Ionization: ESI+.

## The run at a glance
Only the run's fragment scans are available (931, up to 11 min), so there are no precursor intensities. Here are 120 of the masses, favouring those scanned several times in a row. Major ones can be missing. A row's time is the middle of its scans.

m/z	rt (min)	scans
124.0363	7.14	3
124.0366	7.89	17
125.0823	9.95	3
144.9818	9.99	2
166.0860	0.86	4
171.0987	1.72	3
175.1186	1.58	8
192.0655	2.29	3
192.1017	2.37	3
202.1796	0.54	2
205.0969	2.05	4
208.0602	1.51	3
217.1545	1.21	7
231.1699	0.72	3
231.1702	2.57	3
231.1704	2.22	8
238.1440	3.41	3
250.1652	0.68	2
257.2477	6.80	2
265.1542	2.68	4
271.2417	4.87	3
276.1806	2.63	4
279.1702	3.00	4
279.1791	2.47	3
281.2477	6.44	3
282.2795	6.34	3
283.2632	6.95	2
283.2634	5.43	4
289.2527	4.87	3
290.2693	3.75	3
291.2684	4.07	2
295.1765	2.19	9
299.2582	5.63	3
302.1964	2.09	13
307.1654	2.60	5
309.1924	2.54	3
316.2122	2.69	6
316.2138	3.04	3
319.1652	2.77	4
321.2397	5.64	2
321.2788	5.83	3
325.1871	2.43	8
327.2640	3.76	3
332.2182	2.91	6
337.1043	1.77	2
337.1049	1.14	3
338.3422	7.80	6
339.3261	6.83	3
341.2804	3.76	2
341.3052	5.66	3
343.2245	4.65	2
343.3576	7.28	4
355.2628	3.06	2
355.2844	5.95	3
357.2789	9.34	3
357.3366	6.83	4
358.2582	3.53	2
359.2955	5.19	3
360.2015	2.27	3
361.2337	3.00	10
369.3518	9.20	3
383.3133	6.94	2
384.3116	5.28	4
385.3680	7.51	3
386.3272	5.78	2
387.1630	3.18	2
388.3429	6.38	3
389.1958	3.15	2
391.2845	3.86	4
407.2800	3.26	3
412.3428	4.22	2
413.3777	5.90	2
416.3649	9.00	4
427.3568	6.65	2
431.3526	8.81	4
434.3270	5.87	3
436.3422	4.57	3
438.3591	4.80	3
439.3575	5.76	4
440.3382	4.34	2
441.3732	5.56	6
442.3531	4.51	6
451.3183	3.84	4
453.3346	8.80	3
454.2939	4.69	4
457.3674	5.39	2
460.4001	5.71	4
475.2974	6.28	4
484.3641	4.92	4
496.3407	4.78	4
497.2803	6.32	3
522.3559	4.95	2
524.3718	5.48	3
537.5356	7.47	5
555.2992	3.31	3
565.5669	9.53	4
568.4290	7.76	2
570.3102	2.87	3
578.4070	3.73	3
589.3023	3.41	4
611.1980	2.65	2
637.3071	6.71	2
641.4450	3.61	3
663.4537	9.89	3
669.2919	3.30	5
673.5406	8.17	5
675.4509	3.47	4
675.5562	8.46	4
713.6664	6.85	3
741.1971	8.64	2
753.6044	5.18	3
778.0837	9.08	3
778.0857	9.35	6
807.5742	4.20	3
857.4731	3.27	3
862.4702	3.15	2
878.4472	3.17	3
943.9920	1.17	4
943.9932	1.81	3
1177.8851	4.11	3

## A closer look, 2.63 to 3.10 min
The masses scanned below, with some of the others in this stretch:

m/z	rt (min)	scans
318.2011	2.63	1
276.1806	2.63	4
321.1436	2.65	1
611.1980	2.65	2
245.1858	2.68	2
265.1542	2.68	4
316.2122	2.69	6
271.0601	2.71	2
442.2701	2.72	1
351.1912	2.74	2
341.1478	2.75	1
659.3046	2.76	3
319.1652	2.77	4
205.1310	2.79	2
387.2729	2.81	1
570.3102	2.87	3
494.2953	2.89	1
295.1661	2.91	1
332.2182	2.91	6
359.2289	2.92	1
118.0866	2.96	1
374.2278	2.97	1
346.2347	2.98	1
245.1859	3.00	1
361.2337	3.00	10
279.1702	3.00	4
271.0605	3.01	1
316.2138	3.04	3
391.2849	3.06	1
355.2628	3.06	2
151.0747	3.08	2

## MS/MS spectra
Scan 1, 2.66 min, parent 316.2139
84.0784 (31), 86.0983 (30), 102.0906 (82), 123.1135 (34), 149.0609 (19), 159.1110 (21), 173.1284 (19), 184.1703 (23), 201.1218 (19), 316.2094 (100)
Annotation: Mass differences fit C5H8O4 to 184.1703.

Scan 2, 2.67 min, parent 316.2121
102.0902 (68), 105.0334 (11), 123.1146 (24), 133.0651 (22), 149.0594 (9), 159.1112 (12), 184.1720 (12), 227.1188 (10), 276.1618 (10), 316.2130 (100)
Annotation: Ion formula probably C16H30NO5+. This spectrum alone may not be enough to confirm it.
Assigned peaks: 102.0902 C5H12NO+ | 105.0334 C7H5O+ | 133.0651 C9H9O+ | 149.0594 C9H9O2+ | 316.2130 C16H30NO5+ (precursor)

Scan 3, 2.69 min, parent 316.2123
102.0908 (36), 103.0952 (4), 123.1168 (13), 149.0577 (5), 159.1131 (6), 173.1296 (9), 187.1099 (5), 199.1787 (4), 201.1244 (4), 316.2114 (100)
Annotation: Ion formula probably C16H30NO5+. This spectrum alone may not be enough to confirm it.
Assigned peaks: 102.0908 C5H12NO+ | 123.1168 C9H15+ | 316.2114 C16H30NO5+ (precursor)
Ranked candidates for C16H29NO5 [M+H]+: 0.13 COC(=O)CCC(=O)OCCN1C(C)(C)CC(O)CC1(C)C | 0.06 C=C(CC(=O)OC)OOCCN1C(C)(C)CC(O)CC1(C)C | 0.81 other

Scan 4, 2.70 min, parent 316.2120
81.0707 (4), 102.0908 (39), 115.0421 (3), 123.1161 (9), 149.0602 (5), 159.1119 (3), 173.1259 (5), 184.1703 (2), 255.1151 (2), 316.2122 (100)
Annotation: Ion formula probably C16H30NO5+. This spectrum alone may not be enough to confirm it.
Assigned peaks: 102.0908 C5H12NO+ | 123.1161 C9H15+ | 149.0602 C9H9O2+ | 316.2122 C16H30NO5+ (precursor)
Ranked candidates for C16H29NO5 [M+H]+: 0.15 COC(=O)CCC(=O)OCCN1C(C)(C)CC(O)CC1(C)C | 0.07 C=C(CC(=O)OC)OOCCN1C(C)(C)CC(O)CC1(C)C | 0.03 COC(=O)CCC(=O)OCCN1C(C)(C)CCC(O)C1(C)C | 0.75 other

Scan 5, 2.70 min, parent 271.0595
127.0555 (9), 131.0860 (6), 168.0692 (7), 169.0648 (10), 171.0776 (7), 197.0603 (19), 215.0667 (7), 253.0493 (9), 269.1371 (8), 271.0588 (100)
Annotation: The ion is C15H11O5+.

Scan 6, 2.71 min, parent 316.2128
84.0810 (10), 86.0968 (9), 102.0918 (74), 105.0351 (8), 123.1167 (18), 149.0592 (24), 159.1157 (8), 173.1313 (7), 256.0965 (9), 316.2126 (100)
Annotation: Ion formula probably C16H30NO5+. This spectrum alone may not be enough to confirm it.
Assigned peaks: 84.0810 C5H10N+ | 86.0968 C5H12N+ | 102.0918 C5H12NO+ | 123.1167 C9H15+ | 149.0592 C9H9O2+ | 159.1157 C12H15+ | 173.1313 C13H17+ | 316.2126 C16H30NO5+ (precursor)

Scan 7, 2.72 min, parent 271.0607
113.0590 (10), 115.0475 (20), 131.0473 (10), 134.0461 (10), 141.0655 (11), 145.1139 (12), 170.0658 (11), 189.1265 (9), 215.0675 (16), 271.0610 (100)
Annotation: Ion formula probably C15H11O5+. A better scan would help confirm this.

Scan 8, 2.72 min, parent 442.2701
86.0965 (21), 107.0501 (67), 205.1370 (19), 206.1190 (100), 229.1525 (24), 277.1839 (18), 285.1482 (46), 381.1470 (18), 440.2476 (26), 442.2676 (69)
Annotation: By mass alone: 86.0965 C5H12N+. Commonly read as 86.0965 (leucine or isoleucine immonium), though other structures fit.

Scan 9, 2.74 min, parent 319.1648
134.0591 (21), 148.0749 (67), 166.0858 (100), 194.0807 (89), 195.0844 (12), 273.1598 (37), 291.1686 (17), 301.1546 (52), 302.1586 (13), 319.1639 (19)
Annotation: C17H23N2O4+; most likely C17H22N2O4 as [M+H]+. No structure assigned.
Assigned peaks: 134.0591 C8H8NO+ | 148.0749 C9H10NO+ | 166.0858 C9H12NO2+ | 194.0807 C10H12NO3+ | 273.1598 C16H21N2O2+ (loss of CH2O2) | 291.1686 C16H23N2O3+ (loss of CO) | 301.1546 C17H21N2O3+ (loss of H2O) | 319.1639 C17H23N2O4+ (precursor)

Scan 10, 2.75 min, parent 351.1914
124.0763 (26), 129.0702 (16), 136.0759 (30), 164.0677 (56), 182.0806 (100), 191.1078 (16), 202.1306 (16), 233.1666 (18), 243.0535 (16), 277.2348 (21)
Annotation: C18H27N2O5+; most likely C18H26N2O5 as [M+H]+. No structure assigned. A better scan would help confirm this.
Assigned peaks: 124.0763 C7H10NO+ | 129.0702 C10H9+ | 136.0759 C8H10NO+ | 182.0806 C9H12NO3+

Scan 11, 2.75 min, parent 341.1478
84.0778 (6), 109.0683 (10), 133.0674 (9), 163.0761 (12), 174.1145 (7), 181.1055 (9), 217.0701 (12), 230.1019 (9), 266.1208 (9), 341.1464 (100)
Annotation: Appears at about the same time as scan 9, and the two masses fit one molecule, C17H22N2O4, as [M+H]+ there and [M+Na]+ here. So this ion is probably C17H22N2NaO4+.

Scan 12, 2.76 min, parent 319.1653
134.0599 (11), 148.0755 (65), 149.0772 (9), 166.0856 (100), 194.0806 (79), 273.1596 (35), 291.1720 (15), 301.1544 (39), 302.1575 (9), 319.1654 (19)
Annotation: C17H23N2O4+; most likely C17H22N2O4 as [M+H]+. No structure assigned.
Assigned peaks: 134.0599 C8H8NO+ | 148.0755 C9H10NO+ | 166.0856 C9H12NO2+ | 194.0806 C10H12NO3+ | 273.1596 C16H21N2O2+ (loss of CH2O2) | 301.1544 C17H21N2O3+ (loss of H2O) | 319.1654 C17H23N2O4+ (precursor)

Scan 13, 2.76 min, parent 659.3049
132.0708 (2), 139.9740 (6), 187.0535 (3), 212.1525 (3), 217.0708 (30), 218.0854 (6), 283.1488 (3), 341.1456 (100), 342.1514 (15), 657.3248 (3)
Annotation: Comes out with scan 9, and the two masses fit one molecule, C17H22N2O4, as [M+H]+ there and [2M+Na]+ here. That would make the ion C34H44N4NaO8+.

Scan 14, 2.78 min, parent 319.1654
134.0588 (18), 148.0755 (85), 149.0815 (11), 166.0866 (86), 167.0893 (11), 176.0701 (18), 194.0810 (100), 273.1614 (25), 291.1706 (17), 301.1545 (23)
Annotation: C17H23N2O4+; most likely C17H22N2O4 as [M+H]+. No structure assigned.
Assigned peaks: 134.0588 C8H8NO+ | 148.0755 C9H10NO+ | 166.0866 C9H12NO2+ | 176.0701 C10H10NO2+ | 194.0810 C10H12NO3+ | 291.1706 C16H23N2O3+ (loss of CO) | 301.1545 C17H21N2O3+ (loss of H2O)

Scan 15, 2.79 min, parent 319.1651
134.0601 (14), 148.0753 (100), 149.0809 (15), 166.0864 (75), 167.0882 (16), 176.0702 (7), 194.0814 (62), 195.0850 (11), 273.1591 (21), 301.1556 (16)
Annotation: C17H23N2O4+; most likely C17H22N2O4 as [M+H]+. No structure assigned.
Assigned peaks: 134.0601 C8H8NO+ | 148.0753 C9H10NO+ | 166.0864 C9H12NO2+ | 176.0702 C10H10NO2+ | 194.0814 C10H12NO3+ | 273.1591 C16H21N2O2+ (loss of CH2O2)

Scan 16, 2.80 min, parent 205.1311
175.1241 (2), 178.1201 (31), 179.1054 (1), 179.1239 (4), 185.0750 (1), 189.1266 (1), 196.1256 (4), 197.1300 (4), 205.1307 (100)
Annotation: The ion is C10H18N2NaO+.
Assigned peaks: 178.1201 C9H17NNaO+ (loss of HCN) | 205.1307 C10H18N2NaO+ (precursor)

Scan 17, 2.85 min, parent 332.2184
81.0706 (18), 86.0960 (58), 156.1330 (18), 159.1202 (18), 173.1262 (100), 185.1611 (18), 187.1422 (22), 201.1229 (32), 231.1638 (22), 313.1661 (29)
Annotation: Ion formula probably C15H30N3O5+. A better scan would help confirm this.

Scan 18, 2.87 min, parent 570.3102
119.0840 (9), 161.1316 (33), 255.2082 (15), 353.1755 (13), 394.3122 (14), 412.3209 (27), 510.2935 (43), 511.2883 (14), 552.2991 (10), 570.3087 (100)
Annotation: Ion formula probably C29H48NO8S+.

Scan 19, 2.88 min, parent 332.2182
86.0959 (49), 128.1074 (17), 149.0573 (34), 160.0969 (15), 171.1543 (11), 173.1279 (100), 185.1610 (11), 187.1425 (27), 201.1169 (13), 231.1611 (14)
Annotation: Ion formula probably C15H30N3O5+.
Assigned peaks: 86.0959 C5H12N+ | 128.1074 C7H14NO+ | 149.0573 C7H7N3O+• | 160.0969 C7H14NO3+ | 173.1279 C8H17N2O2+
Ranked candidates for C15H29N3O5 [M+H]+: 0.13 Ser-Leu-Leu, CC(C)CC(NC(=O)C(CC(C)C)NC(=O)C(N)CO)C(=O)O | 0.12 Ser-Ile-Ile, CCC(C)C(NC(=O)C(NC(=O)C(N)CO)C(C)CC)C(=O)O | 0.11 Thr-Val-Leu, CC(C)CC(NC(=O)C(NC(=O)C(N)C(C)O)C(C)C)C(=O)O | 0.08 Ser-Ile-Leu, CCC(C)C(NC(=O)C(N)CO)C(=O)NC(CC(C)C)C(=O)O | 0.04 Ser-Leu-Ile, CCC(C)C(NC(=O)C(CC(C)C)NC(=O)C(N)CO)C(=O)O | 0.52 other

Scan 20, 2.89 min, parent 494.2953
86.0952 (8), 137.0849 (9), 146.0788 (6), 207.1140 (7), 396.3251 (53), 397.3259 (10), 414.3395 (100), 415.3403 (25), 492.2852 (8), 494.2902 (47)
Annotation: Ion formula probably C27H44NO5S+. A better scan would help confirm this.

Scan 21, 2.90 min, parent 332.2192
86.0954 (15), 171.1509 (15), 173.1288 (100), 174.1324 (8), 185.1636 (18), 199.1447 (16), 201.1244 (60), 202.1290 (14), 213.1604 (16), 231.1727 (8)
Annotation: Ion formula probably C15H30N3O5+. A better scan would help confirm this.
Assigned peaks: 86.0954 C5H12N+ | 173.1288 C8H17N2O2+ | 185.1636 C10H21N2O+
Ranked candidates for C15H29N3O5 [M+H]+: 0.15 Ser-Ile-Ile, CCC(C)C(NC(=O)C(NC(=O)C(N)CO)C(C)CC)C(=O)O | 0.07 Ser-Ile-Leu, CCC(C)C(NC(=O)C(N)CO)C(=O)NC(CC(C)C)C(=O)O | 0.07 Thr-Val-Ile, CCC(C)C(NC(=O)C(NC(=O)C(N)C(C)O)C(C)C)C(=O)O | 0.06 Ser-Leu-Leu, CC(C)CC(NC(=O)C(CC(C)C)NC(=O)C(N)CO)C(=O)O | 0.04 Ser-Leu-Ile, CCC(C)C(NC(=O)C(CC(C)C)NC(=O)C(N)CO)C(=O)O | 0.61 other

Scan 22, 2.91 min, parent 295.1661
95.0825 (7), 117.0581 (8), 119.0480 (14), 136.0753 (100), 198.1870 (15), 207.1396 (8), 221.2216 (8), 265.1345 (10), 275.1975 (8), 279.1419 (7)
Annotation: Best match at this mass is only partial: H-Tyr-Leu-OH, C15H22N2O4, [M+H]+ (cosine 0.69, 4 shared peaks). By mass alone: 136.0753 C8H10NO+. Commonly read as 136.0753 (tyrosine immonium), though other structures fit.

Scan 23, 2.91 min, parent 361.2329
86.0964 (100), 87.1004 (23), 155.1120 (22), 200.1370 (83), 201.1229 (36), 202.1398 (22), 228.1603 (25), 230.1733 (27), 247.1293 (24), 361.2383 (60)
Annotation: By mass alone: 86.0964 C5H12N+. Commonly read as 86.0964 (leucine or isoleucine immonium), though other structures fit.

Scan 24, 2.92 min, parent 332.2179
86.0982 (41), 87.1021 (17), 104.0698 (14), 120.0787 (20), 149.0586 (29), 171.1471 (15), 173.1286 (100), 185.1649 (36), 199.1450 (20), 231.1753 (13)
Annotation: Ion formula probably C15H30N3O5+.
Assigned peaks: 104.0698 C4H10NO2+ | 149.0586 C9H9O2+ | 173.1286 C8H17N2O2+ | 185.1649 C10H21N2O+
Ranked candidates for C15H29N3O5 [M+H]+: 0.20 Thr-Val-Ile, CCC(C)C(NC(=O)C(NC(=O)C(N)C(C)O)C(C)C)C(=O)O | 0.08 Ser-Ile-Ile, CCC(C)C(NC(=O)C(NC(=O)C(N)CO)C(C)CC)C(=O)O | 0.05 Thr-Val-Leu, CC(C)CC(NC(=O)C(NC(=O)C(N)C(C)O)C(C)C)C(=O)O | 0.04 Ser-Leu-Ile, CCC(C)C(NC(=O)C(CC(C)C)NC(=O)C(N)CO)C(=O)O | 0.04 Ser-Ile-Leu, CCC(C)C(NC(=O)C(N)CO)C(=O)NC(CC(C)C)C(=O)O | 0.59 other

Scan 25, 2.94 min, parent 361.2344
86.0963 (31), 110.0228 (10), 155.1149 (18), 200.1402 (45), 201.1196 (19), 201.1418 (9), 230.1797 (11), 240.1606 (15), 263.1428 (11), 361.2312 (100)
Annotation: By mass alone: 110.0228 C5H4NO2+, 86.0963 C5H12N+. Commonly read as 86.0963 (leucine or isoleucine immonium), though other structures fit.

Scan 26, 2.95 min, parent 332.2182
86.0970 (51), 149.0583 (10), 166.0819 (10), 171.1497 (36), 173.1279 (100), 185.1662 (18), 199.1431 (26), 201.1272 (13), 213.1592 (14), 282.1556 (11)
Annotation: Ion formula probably C15H30N3O5+.
Assigned peaks: 86.0970 C5H12N+ | 149.0583 C7H7N3O+• | 166.0819 C4H12N3O4+ | 171.1497 C9H19N2O+ | 173.1279 C8H17N2O2+ | 199.1431 C10H19N2O2+ | 201.1272 C14H17O+ | 213.1592 C11H21N2O2+ | 282.1556 C14H22N2O4+•
Ranked candidates for C15H29N3O5 [M+H]+: 0.21 Ser-Ile-Ile, CCC(C)C(NC(=O)C(NC(=O)C(N)CO)C(C)CC)C(=O)O | 0.10 Ser-Ile-Leu, CCC(C)C(NC(=O)C(N)CO)C(=O)NC(CC(C)C)C(=O)O | 0.09 Thr-Val-Ile, CCC(C)C(NC(=O)C(NC(=O)C(N)C(C)O)C(C)C)C(=O)O | 0.08 Ser-Leu-Leu, CC(C)CC(NC(=O)C(CC(C)C)NC(=O)C(N)CO)C(=O)O | 0.05 Ser-Leu-Ile, CCC(C)C(NC(=O)C(CC(C)C)NC(=O)C(N)CO)C(=O)O | 0.47 other

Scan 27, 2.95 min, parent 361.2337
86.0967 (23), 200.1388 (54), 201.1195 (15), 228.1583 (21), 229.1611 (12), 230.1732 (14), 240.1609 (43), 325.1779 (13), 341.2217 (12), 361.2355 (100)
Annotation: By mass alone: 86.0967 C5H12N+. Commonly read as 86.0967 (leucine or isoleucine immonium), though other structures fit.

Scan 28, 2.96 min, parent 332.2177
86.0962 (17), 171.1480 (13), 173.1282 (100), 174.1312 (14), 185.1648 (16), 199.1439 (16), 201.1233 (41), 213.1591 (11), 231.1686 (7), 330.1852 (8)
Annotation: C15H30N3O5+; most likely C15H29N3O5 as [M+H]+. No structure assigned.
Assigned peaks: 86.0962 C5H12N+ | 171.1480 C9H19N2O+ | 173.1282 C8H17N2O2+ | 185.1648 C10H21N2O+ | 199.1439 C10H19N2O2+ | 201.1233 C9H17N2O3+ | 213.1591 C11H21N2O2+
Ranked candidates for C15H29N3O5 [M+H]+: 0.23 Ser-Leu-Leu, CC(C)CC(NC(=O)C(CC(C)C)NC(=O)C(N)CO)C(=O)O | 0.09 Ser-Leu-Ile, CCC(C)C(NC(=O)C(CC(C)C)NC(=O)C(N)CO)C(=O)O | 0.07 Ser-Ile-Leu, CCC(C)C(NC(=O)C(N)CO)C(=O)NC(CC(C)C)C(=O)O | 0.05 Ser-Ile-Ile, CCC(C)C(NC(=O)C(NC(=O)C(N)CO)C(C)CC)C(=O)O | 0.56 other

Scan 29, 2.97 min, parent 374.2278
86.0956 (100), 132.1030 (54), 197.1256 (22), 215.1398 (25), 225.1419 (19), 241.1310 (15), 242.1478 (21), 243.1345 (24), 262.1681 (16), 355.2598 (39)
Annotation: By mass alone: 86.0956 C5H12N+. Commonly read as 86.0956 (leucine or isoleucine immonium), though other structures fit.

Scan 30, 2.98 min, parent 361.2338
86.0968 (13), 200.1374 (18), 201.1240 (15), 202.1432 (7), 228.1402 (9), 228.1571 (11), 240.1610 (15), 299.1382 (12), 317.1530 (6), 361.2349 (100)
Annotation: By mass alone: 86.0968 C5H12N+. Commonly read as 86.0968 (leucine or isoleucine immonium), though other structures fit.

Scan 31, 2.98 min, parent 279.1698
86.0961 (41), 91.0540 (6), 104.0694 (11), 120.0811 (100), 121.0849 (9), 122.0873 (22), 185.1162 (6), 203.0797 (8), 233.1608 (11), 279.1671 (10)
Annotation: [M+H]+ of C15H22N2O3; a weak lead is H-Phe-Leu-OH, CC(C)CC(NC(=O)C(N)Cc1ccccc1)C(=O)O or something close to it. Class: Carboxylic acids and derivatives.
Assigned peaks: 86.0961 C5H12N+ | 91.0540 C7H7+ | 104.0694 C4H10NO2+ | 120.0811 C8H10N+ | 185.1162 C10H17O3+ (loss of C5H6N2) | 279.1671 C15H23N2O3+ (precursor)

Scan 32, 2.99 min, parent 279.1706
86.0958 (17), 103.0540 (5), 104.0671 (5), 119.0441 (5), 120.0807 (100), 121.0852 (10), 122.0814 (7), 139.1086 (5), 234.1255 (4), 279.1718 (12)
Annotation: C15H23N2O3+; most likely C15H22N2O3 as [M+H]+. No structure assigned.
Assigned peaks: 86.0958 C5H12N+ | 103.0540 C8H7+ | 119.0441 C3H7N2O3+ | 120.0807 C8H10N+ | 122.0814 C4H12NO3+ | 279.1718 C15H23N2O3+ (precursor)
Ranked candidates for C15H22N2O3 [M+H]+: 0.13 H-Phe-Leu-OH, CC(C)CC(NC(=O)C(N)Cc1ccccc1)C(=O)O | 0.04 H-Ile-Phe, CCC(C)C(N)C(=O)NC(Cc1ccccc1)C(=O)O | 0.04 Phenylalanylisoleucine, CCC(C)C(NC(=O)C(N)Cc1ccccc1)C(=O)O | 0.79 other

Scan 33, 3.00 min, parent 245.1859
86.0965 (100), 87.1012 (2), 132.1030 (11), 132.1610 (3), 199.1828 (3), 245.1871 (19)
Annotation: Ion formula probably C12H25N2O3+. This spectrum alone may not be enough to confirm it.
Assigned peaks: 86.0965 C5H12N+ | 245.1871 C12H25N2O3+ (precursor)
Ranked candidates for C12H24N2O3 [M+H]+: 0.21 Leucylleucine, CC(C)CC(N)C(=O)NC(CC(C)C)C(=O)O | 0.03 H-Leu-Ile-OH, CCC(C)C(NC(=O)C(N)CC(C)C)C(=O)O | 0.76 other

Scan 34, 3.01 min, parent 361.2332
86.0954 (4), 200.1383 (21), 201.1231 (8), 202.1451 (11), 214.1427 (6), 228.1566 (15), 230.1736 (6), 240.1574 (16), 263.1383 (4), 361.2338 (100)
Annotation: No annotation.

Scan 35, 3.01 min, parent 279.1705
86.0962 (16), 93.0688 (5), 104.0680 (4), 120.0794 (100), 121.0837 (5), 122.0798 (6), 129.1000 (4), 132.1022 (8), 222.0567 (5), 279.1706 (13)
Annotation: The ion is C15H23N2O3+. A better scan would help confirm this.

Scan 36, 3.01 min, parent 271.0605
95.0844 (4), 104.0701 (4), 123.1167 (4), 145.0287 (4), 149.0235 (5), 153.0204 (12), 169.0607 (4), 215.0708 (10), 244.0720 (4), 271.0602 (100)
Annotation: The ion is C15H11O5+.

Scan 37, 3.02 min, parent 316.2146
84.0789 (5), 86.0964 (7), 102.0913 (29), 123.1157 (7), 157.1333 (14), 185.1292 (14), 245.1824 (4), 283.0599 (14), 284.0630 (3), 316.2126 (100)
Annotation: By mass alone: 157.1333 C8H17N2O+, 102.0913 C5H12NO+, 86.0964 C5H12N+. Commonly read as 86.0964 (leucine or isoleucine immonium), though other structures fit.

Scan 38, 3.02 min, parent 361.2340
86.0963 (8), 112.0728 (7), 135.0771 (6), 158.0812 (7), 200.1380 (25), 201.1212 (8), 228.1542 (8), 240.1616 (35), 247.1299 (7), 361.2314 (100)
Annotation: By mass alone: 158.0812 C7H12NO3+, 86.0963 C5H12N+. Commonly read as 86.0963 (leucine or isoleucine immonium), though other structures fit.

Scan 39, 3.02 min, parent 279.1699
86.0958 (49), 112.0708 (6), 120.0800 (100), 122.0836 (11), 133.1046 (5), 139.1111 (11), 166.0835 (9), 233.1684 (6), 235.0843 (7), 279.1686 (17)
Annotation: C15H23N2O3+; most likely C15H22N2O3 as [M+H]+. No structure assigned. Class: Carboxylic acids and derivatives. A better scan would help confirm this.
Assigned peaks: 86.0958 C5H12N+ | 120.0800 C8H10N+ | 139.1111 C9H15O+ | 279.1686 C15H23N2O3+ (precursor)
Ranked candidates for C15H22N2O3 [M+H]+: 0.11 H-Phe-Leu-OH, CC(C)CC(NC(=O)C(N)Cc1ccccc1)C(=O)O | 0.04 H-Ile-Phe, CCC(C)C(N)C(=O)NC(Cc1ccccc1)C(=O)O | 0.04 Phenylalanylisoleucine, CCC(C)C(NC(=O)C(N)Cc1ccccc1)C(=O)O | 0.81 other

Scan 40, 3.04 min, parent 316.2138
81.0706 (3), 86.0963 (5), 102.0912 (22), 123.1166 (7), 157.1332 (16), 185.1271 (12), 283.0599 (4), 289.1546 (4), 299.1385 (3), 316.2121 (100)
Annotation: By mass alone: 157.1332 C8H17N2O+, 123.1166 C9H15+, 102.0912 C5H12NO+, 86.0963 C5H12N+. Commonly read as 86.0963 (leucine or isoleucine immonium), though other structures fit.

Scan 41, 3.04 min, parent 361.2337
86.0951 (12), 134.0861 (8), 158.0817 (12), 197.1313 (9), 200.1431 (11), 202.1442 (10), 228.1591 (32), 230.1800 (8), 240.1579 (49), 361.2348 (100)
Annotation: Formula candidates: C17H33N2O6+ 0.15.

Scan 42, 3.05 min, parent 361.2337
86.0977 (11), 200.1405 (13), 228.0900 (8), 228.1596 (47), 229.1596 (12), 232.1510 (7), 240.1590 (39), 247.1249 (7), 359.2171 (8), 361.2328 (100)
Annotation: Formula candidates: C17H33N2O6+ 0.10.

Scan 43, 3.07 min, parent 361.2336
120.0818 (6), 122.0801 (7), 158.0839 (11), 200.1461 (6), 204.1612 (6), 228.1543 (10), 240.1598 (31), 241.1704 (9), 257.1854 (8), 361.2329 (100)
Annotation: No confident match or formula.

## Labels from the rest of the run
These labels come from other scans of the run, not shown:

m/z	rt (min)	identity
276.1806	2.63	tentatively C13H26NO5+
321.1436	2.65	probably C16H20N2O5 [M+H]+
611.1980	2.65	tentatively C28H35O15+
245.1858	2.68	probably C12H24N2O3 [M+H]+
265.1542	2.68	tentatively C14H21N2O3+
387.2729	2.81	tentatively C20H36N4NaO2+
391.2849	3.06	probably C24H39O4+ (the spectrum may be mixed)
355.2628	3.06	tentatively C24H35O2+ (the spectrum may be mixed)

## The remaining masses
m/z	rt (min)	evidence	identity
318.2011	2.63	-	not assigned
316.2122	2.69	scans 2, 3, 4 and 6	tentatively C16H30NO5+
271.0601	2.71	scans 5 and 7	probably C15H11O5+
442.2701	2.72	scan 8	not assigned
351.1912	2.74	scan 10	probably C18H26N2O5 [M+H]+
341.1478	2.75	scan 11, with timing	probably [M+Na]+ of the molecule that gives 319.1652 (C17H22N2O4)
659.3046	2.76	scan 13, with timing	probably [2M+Na]+ of the molecule that gives 319.1652 (C17H22N2O4)
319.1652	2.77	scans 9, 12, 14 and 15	probably C17H22N2O4 [M+H]+
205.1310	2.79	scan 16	C10H18N2NaO+
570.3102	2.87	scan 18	tentatively C29H48NO8S+
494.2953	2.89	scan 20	tentatively C27H44NO5S+
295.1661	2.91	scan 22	not assigned
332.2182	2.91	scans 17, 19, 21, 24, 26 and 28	probably C15H29N3O5 [M+H]+
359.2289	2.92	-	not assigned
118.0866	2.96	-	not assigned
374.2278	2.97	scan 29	not assigned
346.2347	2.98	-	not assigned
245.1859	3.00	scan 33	tentatively C12H25N2O3+
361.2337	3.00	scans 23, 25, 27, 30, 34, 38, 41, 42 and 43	not assigned
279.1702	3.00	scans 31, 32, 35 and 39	tentatively H-Phe-Leu-OH or an isomer, C15H22N2O3 [M+H]+
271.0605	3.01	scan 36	probably C15H11O5+
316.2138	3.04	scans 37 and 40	not assigned
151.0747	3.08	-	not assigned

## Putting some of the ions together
- At 2.77 min, 3 masses probably come from one molecule, C17H22N2O4: 319.1652 [M+H]+, 341.1478 [M+Na]+ and 659.3046 [2M+Na]+.